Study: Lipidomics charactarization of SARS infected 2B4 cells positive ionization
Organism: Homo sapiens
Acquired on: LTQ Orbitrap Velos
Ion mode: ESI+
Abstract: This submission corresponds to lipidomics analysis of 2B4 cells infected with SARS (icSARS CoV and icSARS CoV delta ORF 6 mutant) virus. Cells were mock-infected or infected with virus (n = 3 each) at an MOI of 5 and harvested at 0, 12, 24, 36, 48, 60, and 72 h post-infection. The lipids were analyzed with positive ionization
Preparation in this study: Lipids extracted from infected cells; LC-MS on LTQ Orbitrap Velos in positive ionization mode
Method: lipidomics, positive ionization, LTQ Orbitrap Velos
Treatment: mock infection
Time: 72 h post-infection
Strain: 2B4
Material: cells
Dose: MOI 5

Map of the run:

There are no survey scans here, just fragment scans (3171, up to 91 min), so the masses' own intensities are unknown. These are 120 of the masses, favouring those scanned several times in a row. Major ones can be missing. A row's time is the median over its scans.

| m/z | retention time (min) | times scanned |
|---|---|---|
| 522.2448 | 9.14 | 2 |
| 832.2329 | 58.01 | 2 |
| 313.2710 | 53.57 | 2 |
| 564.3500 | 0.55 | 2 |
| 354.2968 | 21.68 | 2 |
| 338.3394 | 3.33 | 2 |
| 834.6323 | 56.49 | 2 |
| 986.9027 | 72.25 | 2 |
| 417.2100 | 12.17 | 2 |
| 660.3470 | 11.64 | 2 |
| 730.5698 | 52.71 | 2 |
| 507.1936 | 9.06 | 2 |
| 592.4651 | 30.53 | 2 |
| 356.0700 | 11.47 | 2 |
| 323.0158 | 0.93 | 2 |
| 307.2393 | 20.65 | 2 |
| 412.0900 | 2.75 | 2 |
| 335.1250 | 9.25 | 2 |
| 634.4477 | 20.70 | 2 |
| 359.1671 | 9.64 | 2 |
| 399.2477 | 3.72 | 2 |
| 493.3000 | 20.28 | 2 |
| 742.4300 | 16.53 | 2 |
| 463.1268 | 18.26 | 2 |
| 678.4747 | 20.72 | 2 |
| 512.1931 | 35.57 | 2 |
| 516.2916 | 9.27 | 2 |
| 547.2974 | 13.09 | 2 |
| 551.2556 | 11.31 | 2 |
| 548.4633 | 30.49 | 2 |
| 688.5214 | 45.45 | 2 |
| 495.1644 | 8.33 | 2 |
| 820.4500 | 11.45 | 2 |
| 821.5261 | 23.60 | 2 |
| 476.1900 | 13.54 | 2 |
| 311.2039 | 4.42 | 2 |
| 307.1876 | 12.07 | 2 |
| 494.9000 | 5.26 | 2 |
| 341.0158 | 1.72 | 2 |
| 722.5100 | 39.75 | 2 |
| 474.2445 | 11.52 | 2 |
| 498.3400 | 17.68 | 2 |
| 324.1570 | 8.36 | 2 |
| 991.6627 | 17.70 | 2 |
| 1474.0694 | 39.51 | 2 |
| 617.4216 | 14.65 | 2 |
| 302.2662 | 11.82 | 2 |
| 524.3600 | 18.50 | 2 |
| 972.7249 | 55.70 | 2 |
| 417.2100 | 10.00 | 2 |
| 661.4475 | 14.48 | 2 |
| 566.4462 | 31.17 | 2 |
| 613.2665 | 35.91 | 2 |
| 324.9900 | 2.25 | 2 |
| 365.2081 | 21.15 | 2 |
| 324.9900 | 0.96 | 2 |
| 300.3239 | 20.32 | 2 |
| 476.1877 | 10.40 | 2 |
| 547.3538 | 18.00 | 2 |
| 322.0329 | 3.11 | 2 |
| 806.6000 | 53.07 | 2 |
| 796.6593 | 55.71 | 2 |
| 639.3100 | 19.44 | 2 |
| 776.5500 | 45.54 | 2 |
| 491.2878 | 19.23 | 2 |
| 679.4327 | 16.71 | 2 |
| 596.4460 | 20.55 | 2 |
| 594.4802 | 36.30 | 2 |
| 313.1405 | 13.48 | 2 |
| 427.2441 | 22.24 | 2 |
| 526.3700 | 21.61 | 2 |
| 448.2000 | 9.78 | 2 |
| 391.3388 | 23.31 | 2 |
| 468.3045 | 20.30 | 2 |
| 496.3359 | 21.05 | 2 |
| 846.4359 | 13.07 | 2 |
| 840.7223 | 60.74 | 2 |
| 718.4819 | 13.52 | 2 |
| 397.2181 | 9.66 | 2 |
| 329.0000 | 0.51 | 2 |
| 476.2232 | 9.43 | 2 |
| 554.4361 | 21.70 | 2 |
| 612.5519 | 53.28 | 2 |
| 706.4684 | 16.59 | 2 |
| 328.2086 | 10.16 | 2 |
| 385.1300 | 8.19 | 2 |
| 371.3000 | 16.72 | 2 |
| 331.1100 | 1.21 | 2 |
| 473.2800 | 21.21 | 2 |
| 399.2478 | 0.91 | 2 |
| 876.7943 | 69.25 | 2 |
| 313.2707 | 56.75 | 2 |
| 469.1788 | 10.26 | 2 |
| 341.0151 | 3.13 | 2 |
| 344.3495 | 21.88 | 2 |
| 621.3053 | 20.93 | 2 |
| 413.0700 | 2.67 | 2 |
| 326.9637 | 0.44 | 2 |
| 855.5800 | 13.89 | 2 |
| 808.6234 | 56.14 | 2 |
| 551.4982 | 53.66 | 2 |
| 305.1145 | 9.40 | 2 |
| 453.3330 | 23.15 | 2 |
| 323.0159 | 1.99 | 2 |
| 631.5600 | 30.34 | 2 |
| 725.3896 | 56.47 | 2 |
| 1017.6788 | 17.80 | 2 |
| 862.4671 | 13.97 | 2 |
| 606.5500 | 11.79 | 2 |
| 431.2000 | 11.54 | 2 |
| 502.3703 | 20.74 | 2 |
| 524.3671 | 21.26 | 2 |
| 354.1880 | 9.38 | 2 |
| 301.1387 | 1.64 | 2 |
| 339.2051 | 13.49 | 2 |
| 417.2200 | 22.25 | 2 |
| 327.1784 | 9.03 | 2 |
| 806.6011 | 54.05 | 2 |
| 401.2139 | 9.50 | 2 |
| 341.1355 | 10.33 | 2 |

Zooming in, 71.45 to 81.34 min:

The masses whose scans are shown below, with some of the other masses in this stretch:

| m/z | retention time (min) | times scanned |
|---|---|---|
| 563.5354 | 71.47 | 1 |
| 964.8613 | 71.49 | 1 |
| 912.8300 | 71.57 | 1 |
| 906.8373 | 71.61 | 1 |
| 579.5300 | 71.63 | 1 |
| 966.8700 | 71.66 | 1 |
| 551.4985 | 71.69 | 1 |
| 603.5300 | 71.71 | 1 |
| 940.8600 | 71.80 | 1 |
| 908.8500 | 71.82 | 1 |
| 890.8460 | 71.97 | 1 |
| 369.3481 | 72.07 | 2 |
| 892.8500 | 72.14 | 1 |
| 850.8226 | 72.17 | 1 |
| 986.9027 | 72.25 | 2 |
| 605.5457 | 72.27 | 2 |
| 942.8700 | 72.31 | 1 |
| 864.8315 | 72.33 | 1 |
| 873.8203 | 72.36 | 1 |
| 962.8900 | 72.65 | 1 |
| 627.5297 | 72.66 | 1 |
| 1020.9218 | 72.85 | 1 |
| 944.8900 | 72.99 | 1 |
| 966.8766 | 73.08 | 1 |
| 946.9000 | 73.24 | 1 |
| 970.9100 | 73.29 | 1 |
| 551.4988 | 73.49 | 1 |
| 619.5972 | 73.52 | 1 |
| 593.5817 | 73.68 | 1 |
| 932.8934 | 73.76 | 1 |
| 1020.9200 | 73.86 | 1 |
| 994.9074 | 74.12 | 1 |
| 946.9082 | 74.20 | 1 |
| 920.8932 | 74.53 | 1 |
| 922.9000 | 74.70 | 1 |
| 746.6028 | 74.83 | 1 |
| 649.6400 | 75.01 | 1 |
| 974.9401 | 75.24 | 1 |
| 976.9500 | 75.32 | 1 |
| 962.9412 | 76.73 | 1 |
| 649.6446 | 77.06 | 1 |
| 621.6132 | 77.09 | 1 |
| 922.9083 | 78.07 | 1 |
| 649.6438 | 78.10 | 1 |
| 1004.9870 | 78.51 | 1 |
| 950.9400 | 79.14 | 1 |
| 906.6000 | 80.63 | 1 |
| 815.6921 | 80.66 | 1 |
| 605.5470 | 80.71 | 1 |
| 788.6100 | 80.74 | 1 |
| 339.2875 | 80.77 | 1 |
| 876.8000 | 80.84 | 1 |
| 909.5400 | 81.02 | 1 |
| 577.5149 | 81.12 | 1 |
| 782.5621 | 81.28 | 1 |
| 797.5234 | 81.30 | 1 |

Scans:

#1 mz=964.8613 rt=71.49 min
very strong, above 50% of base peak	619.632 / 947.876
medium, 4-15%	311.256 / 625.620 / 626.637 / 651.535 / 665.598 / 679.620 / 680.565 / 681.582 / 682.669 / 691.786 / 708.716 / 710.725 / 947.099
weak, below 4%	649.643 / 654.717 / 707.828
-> Tentative composition C63H114NO5+.
Peak formulas, by exact mass:
- 311.256 C19H35O3+
- 619.632 C42H83O2+
- 626.637 C40H84NO3+
- 679.620 C43H83O5+
- 708.716 C46H94NO3+

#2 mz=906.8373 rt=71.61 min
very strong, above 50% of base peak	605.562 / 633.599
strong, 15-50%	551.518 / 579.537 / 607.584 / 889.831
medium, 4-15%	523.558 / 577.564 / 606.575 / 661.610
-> Tentative composition C57H112NO6+. This scan alone may not settle the call.

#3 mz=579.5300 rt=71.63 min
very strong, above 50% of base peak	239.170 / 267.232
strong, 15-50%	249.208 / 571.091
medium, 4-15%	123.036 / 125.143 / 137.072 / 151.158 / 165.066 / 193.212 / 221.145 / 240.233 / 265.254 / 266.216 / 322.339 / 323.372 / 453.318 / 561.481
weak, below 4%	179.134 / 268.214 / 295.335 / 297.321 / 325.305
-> The ion is C37H71O4+. This scan alone may not settle the call.

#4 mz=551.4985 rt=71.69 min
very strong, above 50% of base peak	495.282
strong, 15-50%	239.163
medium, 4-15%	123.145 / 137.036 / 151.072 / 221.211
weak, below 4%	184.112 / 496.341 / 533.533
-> Tentative composition C35H67O4+. This scan alone may not settle the call.

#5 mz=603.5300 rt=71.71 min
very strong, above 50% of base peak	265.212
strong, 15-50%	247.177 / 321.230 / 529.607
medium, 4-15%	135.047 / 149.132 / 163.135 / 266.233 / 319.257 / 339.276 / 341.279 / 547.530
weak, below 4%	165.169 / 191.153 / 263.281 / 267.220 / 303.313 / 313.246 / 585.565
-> Tentative composition C39H71O4+. This scan alone may not settle the call. Much of the strong signal is not assigned to this ion.

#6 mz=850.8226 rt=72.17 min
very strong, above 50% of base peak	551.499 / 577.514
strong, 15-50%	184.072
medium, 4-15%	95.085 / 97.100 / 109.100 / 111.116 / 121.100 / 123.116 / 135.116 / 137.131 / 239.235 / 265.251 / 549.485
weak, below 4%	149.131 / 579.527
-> Small ions: 123.116 C9H15+, 121.100 C9H13+, 111.116 C8H15+, 109.100 C8H13+, 97.100 C7H13+, 95.085 C7H11+.

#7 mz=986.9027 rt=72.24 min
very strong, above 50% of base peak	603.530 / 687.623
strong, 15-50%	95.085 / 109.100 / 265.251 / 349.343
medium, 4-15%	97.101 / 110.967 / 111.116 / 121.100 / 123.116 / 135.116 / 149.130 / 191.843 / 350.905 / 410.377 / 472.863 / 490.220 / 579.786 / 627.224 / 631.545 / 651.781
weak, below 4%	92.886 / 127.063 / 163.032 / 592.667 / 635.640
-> Level 3: TG 60:3 | C63H116O6 | [M+NH4]+. Sum composition; the individual chains are not resolved.
Peak formulas, by exact mass:
- 95.085 C7H11+
- 97.101 C7H13+
- 109.100 C8H13+
- 111.116 C8H15+
- 121.100 C9H13+
- 123.116 C9H15+
- 135.116 C10H15+
- 265.251 C18H33O+
- 349.343 C24H45O+
- 410.377 C29H48N+
- 603.530 C39H71O4+
- 687.623 C45H83O4+

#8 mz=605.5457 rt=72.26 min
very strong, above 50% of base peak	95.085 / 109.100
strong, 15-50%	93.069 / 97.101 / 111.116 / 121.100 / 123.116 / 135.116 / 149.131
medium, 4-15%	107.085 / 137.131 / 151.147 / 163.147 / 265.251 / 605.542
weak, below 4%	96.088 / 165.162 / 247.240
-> C39H73O4+; most likely C39H74O5 as [M+H-H2O]+. No structure assigned. Likely class: Glycerolipids.
Peak formulas, by exact mass:
- 93.069 C7H9+
- 95.085 C7H11+
- 97.101 C7H13+
- 107.085 C8H11+
- 109.100 C8H13+
- 111.116 C8H15+
- 121.100 C9H13+
- 123.116 C9H15+
- 135.116 C10H15+
- 137.131 C10H17+
- 149.131 C11H17+
- 151.147 C11H19+
- 163.147 C12H19+
- 265.251 C18H33O+
- 605.542 C39H73O4+ (precursor)

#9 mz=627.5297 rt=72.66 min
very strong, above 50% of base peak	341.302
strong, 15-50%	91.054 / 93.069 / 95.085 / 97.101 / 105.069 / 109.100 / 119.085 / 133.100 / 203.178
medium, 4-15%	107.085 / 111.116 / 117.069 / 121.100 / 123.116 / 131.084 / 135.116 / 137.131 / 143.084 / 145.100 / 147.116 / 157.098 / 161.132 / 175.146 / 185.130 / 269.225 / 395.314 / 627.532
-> C41H71O4+; most likely C41H72O5 as [M+H-H2O]+. No structure assigned. Likely class: Glycerolipids.
Peak formulas, by exact mass:
- 91.054 C7H7+
- 93.069 C7H9+
- 95.085 C7H11+
- 97.101 C7H13+
- 105.069 C8H9+
- 107.085 C8H11+
- 109.100 C8H13+
- 111.116 C8H15+
- 117.069 C9H9+
- 119.085 C9H11+
- 121.100 C9H13+
- 123.116 C9H15+
- 131.084 C10H11+
- 133.100 C10H13+
- 135.116 C10H15+
- 137.131 C10H17+
- 143.084 C11H11+
- 145.100 C11H13+
- 147.116 C11H15+
- 175.146 C13H19+
- 185.130 C14H17+
- 203.178 C15H23+
- 269.225 C20H29+
- 341.302 C21H41O3+
- 395.314 C24H43O4+
- 627.532 C41H71O4+ (precursor)

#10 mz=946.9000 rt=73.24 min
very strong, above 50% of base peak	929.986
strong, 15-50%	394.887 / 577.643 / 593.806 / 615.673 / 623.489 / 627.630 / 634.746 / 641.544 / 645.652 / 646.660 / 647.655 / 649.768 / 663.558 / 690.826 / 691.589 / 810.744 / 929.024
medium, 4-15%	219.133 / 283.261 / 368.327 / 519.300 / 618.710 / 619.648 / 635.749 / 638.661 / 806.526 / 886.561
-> Tentative composition C61H118NO5+. What was isolated is the M+2 isotope of that ion.

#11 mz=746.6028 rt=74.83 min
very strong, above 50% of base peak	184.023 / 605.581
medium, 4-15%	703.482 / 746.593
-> Ranked ion formulas (unconfirmed): C42H85NO7P+, score 0.15.

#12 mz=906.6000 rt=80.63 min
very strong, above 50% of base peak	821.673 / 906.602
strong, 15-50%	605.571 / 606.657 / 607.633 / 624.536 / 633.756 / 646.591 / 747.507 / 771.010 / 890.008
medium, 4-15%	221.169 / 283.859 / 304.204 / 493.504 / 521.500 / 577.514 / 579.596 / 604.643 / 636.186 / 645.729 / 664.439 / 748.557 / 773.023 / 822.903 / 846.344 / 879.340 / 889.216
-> Tentative composition C47H89NO13P+.

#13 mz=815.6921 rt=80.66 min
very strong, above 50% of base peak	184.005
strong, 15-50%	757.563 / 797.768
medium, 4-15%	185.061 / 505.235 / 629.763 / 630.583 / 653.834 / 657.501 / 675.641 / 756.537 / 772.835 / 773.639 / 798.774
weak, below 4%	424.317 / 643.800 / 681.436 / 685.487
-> Tentative composition C47H96N2O6P+. This scan alone may not settle the call.

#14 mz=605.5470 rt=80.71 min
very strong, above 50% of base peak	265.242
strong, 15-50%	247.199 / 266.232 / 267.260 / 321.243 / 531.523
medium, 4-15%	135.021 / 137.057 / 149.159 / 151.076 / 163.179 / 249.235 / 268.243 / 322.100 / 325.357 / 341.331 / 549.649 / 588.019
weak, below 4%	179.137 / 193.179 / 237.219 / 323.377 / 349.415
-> Tentative composition C39H73O4+. This scan alone may not settle the call.

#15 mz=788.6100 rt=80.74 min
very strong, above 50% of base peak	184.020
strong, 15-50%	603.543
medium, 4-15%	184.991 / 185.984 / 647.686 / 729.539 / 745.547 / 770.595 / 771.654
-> Tentative composition C44H87NO8P+.

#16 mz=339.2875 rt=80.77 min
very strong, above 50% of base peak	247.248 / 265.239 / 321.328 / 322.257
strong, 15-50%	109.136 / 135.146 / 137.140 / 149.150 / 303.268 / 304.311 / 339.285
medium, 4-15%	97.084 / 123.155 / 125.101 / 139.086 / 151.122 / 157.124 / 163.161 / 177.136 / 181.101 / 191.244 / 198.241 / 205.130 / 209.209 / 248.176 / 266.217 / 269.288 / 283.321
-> Tentative composition C21H39O3+. This scan alone may not settle the call. Much of the strong signal is not assigned to this ion.

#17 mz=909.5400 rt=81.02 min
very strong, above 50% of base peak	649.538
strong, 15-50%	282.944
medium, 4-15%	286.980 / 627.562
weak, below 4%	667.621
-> Tentative composition C47H83NaO13P+. This scan alone may not settle the call.
Peak formulas, by exact mass:
- 282.944 C4H5NaO11P+
- 627.562 C40H76NaO3+

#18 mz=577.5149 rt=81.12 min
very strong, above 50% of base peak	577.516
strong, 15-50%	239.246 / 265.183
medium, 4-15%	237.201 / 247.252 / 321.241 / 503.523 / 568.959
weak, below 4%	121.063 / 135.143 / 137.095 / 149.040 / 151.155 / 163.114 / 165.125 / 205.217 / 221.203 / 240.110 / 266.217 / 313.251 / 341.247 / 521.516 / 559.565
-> The ion is C37H69O4+. This scan alone may not settle the call.

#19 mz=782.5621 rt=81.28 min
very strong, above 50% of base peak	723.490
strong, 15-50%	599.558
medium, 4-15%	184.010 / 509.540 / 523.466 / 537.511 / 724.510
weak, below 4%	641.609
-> Tentative composition C42H82NNaO8P+.
Peak formulas, by exact mass:
- 599.558 C37H75O5+
- 723.490 C39H73NaO8P+ (C3H9N lost)

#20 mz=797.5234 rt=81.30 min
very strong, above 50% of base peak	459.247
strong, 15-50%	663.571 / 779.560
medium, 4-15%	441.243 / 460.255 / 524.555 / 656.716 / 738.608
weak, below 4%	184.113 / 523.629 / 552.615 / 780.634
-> Tentative composition C42H79NaO10P+. Likely class: Glycerophospholipids.
Peak formulas, by exact mass:
- 459.247 C23H40O7P+

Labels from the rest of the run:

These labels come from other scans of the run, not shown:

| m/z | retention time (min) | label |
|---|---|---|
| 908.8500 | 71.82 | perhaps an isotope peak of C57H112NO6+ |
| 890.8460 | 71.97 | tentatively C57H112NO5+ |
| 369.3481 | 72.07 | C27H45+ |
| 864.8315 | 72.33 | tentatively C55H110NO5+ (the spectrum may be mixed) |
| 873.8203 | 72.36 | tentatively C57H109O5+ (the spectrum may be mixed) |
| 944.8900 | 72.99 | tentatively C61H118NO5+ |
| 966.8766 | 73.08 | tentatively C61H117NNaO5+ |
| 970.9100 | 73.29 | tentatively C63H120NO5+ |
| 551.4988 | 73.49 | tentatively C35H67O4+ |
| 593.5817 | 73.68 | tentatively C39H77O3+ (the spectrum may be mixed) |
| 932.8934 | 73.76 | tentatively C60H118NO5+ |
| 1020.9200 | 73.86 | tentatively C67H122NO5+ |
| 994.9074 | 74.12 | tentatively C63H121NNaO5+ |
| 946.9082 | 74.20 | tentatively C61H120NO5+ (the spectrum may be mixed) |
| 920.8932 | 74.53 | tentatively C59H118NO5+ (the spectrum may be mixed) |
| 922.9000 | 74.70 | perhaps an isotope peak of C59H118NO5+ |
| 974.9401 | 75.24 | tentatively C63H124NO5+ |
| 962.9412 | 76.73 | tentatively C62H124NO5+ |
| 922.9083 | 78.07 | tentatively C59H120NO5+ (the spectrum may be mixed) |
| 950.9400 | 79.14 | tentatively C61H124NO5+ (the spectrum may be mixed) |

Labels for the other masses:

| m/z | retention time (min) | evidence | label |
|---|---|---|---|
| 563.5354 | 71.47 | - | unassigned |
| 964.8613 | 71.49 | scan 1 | tentatively C63H114NO5+ |
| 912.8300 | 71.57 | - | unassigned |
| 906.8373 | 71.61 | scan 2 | tentatively C57H112NO6+ |
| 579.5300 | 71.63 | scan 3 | probably C37H71O4+ |
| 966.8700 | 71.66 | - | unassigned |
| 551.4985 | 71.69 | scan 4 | tentatively C35H67O4+ |
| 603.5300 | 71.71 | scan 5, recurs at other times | tentatively C39H71O4+ (the spectrum may be mixed) (perhaps background, or a peak's tail) |
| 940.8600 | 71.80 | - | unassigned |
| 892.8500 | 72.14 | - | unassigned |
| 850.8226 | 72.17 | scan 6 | unassigned |
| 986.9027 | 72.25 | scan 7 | TG 60:3, C63H116O6 [M+NH4]+ |
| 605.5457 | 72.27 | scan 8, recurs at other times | probably C39H74O5 [M+H-H2O]+ (perhaps background, or a peak's tail) |
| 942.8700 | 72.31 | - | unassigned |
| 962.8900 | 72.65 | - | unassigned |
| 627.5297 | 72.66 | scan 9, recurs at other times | probably C41H72O5 [M+H-H2O]+ (perhaps background, or a peak's tail) |
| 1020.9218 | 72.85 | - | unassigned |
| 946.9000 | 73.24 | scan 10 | perhaps an isotope peak of C61H118NO5+ |
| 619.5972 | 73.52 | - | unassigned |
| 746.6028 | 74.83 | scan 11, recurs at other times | unassigned (perhaps background, or a peak's tail) |
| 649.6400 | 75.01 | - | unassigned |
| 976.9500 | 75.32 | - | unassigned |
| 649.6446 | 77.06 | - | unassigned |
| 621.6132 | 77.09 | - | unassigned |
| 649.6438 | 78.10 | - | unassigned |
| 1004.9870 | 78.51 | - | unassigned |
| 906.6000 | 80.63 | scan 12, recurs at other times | tentatively C47H89NO13P+ (perhaps background, or a peak's tail) |
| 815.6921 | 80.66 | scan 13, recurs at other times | tentatively C47H96N2O6P+ (perhaps background, or a peak's tail) |
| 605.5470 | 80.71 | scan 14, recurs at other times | tentatively C39H73O4+ (perhaps background, or a peak's tail) |
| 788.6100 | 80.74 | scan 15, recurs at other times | tentatively C44H87NO8P+ (perhaps background, or a peak's tail) |
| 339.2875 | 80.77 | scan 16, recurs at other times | tentatively C21H39O3+ (the spectrum may be mixed) (perhaps background, or a peak's tail) |
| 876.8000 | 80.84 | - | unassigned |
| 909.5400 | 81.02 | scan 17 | tentatively C47H83NaO13P+ |
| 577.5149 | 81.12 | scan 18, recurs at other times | probably C37H69O4+ (perhaps background, or a peak's tail) |
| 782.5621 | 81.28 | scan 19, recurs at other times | tentatively C42H82NNaO8P+ (perhaps background, or a peak's tail) |
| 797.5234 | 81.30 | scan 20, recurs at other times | tentatively C42H79NaO10P+ (perhaps background, or a peak's tail) |